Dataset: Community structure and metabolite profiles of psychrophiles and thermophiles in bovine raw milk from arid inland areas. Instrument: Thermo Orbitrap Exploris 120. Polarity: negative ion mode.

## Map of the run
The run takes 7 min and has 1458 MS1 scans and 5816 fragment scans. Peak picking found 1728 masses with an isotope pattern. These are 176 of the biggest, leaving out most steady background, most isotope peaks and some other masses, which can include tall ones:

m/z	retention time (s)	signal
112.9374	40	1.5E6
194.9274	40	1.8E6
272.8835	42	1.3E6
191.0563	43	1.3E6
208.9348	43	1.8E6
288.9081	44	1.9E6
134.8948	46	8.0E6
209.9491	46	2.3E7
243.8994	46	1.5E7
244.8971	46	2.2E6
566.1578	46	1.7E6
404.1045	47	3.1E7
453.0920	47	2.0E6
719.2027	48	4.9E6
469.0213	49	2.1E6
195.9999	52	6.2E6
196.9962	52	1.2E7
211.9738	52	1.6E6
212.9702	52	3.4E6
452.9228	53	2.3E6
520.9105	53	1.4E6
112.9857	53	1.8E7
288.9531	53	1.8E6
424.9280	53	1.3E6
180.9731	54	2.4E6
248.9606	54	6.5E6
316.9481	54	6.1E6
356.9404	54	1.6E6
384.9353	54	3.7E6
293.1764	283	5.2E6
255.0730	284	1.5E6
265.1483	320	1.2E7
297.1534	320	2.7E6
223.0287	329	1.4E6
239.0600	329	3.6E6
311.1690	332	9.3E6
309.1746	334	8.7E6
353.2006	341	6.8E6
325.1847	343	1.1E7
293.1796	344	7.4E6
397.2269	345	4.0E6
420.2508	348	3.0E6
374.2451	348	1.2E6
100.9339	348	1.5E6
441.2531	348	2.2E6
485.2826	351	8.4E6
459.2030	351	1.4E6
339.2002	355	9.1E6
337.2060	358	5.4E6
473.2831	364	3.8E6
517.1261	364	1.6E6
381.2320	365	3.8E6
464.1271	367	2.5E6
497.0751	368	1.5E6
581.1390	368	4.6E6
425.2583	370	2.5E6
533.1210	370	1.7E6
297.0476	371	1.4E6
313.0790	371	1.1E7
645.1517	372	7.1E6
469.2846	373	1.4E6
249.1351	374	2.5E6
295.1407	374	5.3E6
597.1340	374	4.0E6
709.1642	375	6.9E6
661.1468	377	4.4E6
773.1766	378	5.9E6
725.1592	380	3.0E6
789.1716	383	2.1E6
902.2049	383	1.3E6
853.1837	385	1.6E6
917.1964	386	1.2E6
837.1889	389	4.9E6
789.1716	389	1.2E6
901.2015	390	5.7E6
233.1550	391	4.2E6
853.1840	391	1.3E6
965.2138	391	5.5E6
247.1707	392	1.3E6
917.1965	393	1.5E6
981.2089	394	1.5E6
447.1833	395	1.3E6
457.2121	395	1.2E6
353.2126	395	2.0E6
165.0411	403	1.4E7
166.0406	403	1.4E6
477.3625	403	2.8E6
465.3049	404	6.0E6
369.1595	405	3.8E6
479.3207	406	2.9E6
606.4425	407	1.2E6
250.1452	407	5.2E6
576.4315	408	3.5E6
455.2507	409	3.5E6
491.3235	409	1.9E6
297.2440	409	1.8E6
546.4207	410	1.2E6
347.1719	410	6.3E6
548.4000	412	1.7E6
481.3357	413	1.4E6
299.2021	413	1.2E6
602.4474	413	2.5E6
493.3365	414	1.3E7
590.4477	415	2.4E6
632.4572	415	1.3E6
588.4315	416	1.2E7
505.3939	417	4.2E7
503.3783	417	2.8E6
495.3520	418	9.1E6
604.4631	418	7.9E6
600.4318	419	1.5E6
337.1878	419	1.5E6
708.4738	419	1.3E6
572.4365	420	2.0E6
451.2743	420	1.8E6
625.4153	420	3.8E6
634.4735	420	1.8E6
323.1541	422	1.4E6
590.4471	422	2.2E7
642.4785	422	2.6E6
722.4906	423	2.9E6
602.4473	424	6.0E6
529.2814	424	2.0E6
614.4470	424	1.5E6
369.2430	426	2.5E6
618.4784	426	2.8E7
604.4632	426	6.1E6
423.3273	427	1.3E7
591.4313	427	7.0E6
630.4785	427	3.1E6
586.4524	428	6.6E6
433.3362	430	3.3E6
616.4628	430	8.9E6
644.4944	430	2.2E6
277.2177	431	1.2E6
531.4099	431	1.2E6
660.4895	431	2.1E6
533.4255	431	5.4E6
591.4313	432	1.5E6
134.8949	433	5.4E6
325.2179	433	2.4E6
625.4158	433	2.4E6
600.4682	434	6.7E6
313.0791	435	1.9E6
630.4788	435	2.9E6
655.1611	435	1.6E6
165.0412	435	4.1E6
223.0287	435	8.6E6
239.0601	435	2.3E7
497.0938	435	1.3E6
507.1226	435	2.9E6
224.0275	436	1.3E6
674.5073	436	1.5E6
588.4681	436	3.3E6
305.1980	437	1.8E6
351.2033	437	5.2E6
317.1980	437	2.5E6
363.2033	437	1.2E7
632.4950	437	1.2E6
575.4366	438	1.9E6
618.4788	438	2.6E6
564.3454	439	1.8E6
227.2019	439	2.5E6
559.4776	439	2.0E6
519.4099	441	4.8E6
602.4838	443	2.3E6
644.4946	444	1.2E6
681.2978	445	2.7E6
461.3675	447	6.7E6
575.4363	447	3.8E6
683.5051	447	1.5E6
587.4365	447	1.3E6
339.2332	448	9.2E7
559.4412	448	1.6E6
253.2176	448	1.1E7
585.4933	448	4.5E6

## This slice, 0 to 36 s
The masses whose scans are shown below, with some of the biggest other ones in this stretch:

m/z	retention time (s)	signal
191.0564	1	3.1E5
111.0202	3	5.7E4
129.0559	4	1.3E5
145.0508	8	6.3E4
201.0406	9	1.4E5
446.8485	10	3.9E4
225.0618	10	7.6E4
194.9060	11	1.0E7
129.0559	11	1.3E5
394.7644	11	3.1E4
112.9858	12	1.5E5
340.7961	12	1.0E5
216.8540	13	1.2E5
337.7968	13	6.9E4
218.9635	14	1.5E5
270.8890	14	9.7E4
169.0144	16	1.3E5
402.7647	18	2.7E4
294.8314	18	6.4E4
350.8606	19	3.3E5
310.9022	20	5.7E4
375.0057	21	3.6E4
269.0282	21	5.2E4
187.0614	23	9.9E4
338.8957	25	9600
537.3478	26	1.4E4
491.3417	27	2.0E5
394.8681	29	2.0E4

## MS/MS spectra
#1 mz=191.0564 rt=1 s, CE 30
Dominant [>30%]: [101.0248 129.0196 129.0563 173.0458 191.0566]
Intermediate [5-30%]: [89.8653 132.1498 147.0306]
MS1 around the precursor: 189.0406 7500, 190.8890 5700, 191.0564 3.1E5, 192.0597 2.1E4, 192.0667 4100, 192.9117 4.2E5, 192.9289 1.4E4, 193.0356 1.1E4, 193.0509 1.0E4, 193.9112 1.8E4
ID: The ion is C7H11O6-.
Annotated peaks: m/z 191.0566 precursor | m/z 173.0458 C7H9O5- (H2O lost) | m/z 147.0306 C5H7O5- (C2H4O lost) | m/z 129.0563 C6H9O3- (CH2O3 lost) | m/z 129.0196 C5H5O4- (C2H6O2 lost) | m/z 101.0248 C4H5O3- (C3H6O3 lost)

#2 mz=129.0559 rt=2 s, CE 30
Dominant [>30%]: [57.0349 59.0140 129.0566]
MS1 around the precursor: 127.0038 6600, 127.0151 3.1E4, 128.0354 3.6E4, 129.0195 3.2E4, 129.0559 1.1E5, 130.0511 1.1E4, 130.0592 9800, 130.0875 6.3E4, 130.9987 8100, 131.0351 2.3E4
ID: The ion is C6H9O3-.
Annotated peaks: m/z 129.0566 precursor | m/z 59.0140 C2H3O2- (C4H6O lost) | m/z 57.0349 C3H5O- (C3H4O2 lost)

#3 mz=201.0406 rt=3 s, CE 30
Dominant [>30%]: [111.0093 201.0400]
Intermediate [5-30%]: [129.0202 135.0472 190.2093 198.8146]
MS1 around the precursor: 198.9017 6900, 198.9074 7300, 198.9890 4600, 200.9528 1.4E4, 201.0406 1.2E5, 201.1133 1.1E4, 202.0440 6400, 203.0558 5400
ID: The ion is C8H9O6-.
Candidates for C8H10O6 [M-H]-, with the chance of each: ethyl 5-(dioxiran-3-yl)-3,5-dioxopentanoate, CCOC(=O)CC(=O)CC(=O)C1OO1, p=7% | Ethyl aconitate, CCOC(=O)C=C(CC(=O)O)C(=O)O, p=4% | 2,2-bis(methoxycarbonyl)cyclopropane-1-carboxylic acid, COC(=O)C1(C(=O)OC)CC1C(=O)O, p=4% | something else, p=85%
Annotated peaks: m/z 201.0400 precursor | m/z 129.0202 C5H5O4- (C3H4O2 lost) | m/z 111.0093 C5H3O3- (C3H6O3 lost)

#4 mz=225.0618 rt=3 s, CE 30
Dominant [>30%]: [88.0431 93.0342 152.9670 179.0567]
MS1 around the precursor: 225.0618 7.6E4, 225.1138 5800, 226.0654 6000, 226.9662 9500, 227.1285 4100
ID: The ion is C7H13O8-.
Annotated peaks: m/z 179.0567 C6H11O6- (CH2O2 lost) | m/z 93.0342 C6H5O-

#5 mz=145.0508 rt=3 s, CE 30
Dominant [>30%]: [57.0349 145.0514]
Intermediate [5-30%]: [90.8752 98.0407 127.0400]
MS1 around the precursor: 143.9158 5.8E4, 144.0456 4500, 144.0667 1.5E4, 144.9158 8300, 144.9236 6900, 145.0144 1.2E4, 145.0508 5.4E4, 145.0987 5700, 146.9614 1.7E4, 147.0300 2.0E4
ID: The ion is C6H9O4-.
Annotated peaks: m/z 145.0514 precursor | m/z 127.0400 C6H7O3- (H2O lost) | m/z 57.0349 C3H5O- (C3H4O3 lost)

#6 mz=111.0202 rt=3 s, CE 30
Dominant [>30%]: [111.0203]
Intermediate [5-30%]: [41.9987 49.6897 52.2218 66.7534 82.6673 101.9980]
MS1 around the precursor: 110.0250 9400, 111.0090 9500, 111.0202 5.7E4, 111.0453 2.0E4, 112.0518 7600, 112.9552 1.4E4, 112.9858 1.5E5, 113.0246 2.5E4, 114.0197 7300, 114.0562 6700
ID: The ion is C4H3N2O2-. This scan alone may not settle the call.

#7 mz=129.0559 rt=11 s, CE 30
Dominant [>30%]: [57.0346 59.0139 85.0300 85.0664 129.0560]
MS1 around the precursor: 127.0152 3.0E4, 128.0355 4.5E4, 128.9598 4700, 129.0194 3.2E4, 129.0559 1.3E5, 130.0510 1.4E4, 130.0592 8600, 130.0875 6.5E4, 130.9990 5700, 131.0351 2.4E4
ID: The ion is C6H9O3-.
Annotated peaks: m/z 129.0560 precursor | m/z 85.0664 C5H9O- (CO2 lost) | m/z 85.0300 C4H5O2- (C2H4O lost) | m/z 59.0139 C2H3O2- (C4H6O lost) | m/z 57.0346 C3H5O- (C3H4O2 lost)

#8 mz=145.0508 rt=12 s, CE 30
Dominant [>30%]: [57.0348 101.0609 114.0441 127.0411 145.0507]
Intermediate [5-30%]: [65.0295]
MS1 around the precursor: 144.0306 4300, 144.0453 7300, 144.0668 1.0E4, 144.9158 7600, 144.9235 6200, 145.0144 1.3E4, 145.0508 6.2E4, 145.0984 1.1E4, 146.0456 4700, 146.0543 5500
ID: The ion is C6H9O4-.
Annotated peaks: m/z 145.0507 precursor | m/z 127.0411 C6H7O3- (H2O lost) | m/z 101.0609 C5H9O2- (CO2 lost) | m/z 57.0348 C3H5O- (C3H4O3 lost)

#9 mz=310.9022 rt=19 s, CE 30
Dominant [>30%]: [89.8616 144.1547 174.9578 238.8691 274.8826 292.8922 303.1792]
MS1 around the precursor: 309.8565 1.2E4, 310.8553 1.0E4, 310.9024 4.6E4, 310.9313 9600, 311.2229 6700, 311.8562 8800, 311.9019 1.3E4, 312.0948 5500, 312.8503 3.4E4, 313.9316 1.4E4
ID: Likely inorganic or metal-containing ion.

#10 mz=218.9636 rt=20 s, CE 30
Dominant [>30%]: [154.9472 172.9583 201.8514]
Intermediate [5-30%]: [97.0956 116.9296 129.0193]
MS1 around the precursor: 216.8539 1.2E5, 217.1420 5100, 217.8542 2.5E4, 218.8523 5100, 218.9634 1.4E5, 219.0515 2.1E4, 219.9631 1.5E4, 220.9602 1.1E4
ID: Likely inorganic or metal-containing ion.

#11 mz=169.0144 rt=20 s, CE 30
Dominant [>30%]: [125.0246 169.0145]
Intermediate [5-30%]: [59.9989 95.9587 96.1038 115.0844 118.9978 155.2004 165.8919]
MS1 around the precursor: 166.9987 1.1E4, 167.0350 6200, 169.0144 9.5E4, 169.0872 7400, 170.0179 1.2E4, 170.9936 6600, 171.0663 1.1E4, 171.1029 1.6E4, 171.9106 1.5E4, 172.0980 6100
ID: Likely formula C7H6O5 ([M-H]-, ion C7H5O5-).
Annotated peaks: m/z 169.0145 precursor | m/z 125.0246 C6H5O3- (CO2 lost)

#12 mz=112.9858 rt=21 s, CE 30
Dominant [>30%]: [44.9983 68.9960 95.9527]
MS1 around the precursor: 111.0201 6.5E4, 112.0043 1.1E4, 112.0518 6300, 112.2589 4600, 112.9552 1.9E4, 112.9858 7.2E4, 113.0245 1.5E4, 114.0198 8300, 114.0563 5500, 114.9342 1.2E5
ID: The ion is C2F3O2-. Much of the strong signal is not assigned to this ion.

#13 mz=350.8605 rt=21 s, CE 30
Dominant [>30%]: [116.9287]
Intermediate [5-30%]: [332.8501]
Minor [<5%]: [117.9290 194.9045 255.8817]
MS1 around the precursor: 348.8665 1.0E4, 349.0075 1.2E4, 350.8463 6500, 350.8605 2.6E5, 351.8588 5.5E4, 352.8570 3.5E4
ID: Likely inorganic or metal-containing ion.

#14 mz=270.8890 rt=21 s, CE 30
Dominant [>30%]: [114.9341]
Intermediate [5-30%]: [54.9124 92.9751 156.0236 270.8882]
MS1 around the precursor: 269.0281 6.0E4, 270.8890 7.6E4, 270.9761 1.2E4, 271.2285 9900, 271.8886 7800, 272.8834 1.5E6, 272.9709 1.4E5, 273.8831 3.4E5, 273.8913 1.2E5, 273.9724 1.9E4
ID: Likely inorganic or metal-containing ion.

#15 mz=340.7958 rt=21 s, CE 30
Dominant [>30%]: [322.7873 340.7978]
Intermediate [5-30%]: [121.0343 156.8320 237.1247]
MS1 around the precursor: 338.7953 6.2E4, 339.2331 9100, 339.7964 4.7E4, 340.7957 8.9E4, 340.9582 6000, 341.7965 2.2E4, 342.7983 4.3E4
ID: Likely inorganic or metal-containing ion. This scan alone may not settle the call.

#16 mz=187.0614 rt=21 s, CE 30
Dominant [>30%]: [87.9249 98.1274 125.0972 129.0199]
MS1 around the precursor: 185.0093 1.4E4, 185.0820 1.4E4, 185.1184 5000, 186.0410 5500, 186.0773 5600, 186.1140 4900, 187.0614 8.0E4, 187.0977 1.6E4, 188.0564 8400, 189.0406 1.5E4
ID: The ion is C8H11O5-. Much of the strong signal is not assigned to this ion.

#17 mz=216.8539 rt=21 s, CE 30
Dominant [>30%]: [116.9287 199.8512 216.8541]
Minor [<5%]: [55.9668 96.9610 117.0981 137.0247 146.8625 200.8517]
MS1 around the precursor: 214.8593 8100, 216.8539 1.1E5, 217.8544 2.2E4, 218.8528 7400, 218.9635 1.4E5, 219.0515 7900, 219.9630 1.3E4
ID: Likely inorganic or metal-containing ion.

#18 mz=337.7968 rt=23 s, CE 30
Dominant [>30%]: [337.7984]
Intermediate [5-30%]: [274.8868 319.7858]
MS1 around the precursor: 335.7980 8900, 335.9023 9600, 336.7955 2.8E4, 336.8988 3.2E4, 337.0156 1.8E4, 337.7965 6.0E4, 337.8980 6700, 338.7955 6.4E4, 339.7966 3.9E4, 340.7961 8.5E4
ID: Likely inorganic or metal-containing ion. This scan alone may not settle the call.

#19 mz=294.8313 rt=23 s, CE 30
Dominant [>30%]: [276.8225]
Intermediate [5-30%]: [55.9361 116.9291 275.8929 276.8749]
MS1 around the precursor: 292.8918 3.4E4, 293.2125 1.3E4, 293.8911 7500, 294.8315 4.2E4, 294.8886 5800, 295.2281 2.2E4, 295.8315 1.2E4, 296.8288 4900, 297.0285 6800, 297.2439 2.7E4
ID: Likely inorganic or metal-containing ion.

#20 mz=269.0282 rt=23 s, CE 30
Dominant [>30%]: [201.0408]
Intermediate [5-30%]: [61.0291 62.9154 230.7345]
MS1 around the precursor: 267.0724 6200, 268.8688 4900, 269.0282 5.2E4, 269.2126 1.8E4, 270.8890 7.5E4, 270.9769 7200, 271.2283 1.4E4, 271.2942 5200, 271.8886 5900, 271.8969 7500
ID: Best ion formula, uncertain: C9H10NaO8-. Another ion of the same compound would help confirm this.
Annotated peaks: m/z 201.0408 C8H9O6- (CHNaO2 lost) | m/z 61.0291 C2H5O2-

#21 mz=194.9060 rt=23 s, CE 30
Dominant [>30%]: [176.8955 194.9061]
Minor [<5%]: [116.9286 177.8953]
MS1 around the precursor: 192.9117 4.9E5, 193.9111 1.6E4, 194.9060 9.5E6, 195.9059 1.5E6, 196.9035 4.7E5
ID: Likely inorganic or metal-containing ion.

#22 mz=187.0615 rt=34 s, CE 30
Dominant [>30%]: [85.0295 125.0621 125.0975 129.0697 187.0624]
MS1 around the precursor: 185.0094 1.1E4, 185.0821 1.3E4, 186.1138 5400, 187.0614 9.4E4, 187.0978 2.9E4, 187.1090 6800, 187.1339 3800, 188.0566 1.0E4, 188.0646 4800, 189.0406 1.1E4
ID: Likely formula C8H12O5 ([M-H]-, ion C8H11O5-). This scan alone may not settle the call.
Candidates for C8H12O5 [M-H]-, with the chance of each: 2-[(2S,5R)-5-(carboxymethyl)oxolan-2-yl]acetic acid, O=C(O)CC1CCC(CC(=O)O)O1, p=30% | 2-(3-hydroxycyclobutyl)-2-methylpropanedioic acid, CC(C(=O)O)(C(=O)O)C1CC(O)C1, p=7% | CC1C(=O)OC(C)(C(=O)O)C1(C)O, p=5% | something else, p=58%
Annotated peaks: m/z 187.0624 precursor | m/z 125.0621 C7H9O2- (CH2O3 lost) | m/z 85.0295 C4H5O2-

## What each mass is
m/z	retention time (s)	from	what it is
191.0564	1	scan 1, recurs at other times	C7H11O6- (perhaps background, or a peak's tail)
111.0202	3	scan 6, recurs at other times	probably C4H3N2O2- (perhaps background, or a peak's tail)
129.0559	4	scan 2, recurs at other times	C6H9O3- (perhaps background, or a peak's tail)
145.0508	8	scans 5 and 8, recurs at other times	C6H9O4- (perhaps background, or a peak's tail)
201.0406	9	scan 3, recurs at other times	C8H9O6- (perhaps background, or a peak's tail)
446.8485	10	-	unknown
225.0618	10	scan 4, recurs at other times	C7H13O8- (perhaps background, or a peak's tail)
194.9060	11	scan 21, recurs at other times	probably an inorganic or metal-containing ion (perhaps background, or a peak's tail)
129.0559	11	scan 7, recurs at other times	C6H9O3- (perhaps background, or a peak's tail)
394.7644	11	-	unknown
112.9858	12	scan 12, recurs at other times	probably C2F3O2- (the spectrum may be mixed) (perhaps background, or a peak's tail)
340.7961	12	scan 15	probably an inorganic or metal-containing ion
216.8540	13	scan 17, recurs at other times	probably an inorganic or metal-containing ion (perhaps background, or a peak's tail)
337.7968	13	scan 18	probably an inorganic or metal-containing ion
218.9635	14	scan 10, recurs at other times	probably an inorganic or metal-containing ion (perhaps background, or a peak's tail)
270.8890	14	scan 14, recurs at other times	probably an inorganic or metal-containing ion (perhaps background, or a peak's tail)
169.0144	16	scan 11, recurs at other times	probably C7H6O5 [M-H]- (perhaps background, or a peak's tail)
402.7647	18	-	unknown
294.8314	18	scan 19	probably an inorganic or metal-containing ion
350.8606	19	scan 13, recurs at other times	probably an inorganic or metal-containing ion (perhaps background, or a peak's tail)
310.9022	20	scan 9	probably an inorganic or metal-containing ion
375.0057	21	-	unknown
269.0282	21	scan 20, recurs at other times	tentatively C9H10NaO8- (perhaps background, or a peak's tail)
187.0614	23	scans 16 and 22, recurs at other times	probably C8H12O5 [M-H]- (perhaps background, or a peak's tail)
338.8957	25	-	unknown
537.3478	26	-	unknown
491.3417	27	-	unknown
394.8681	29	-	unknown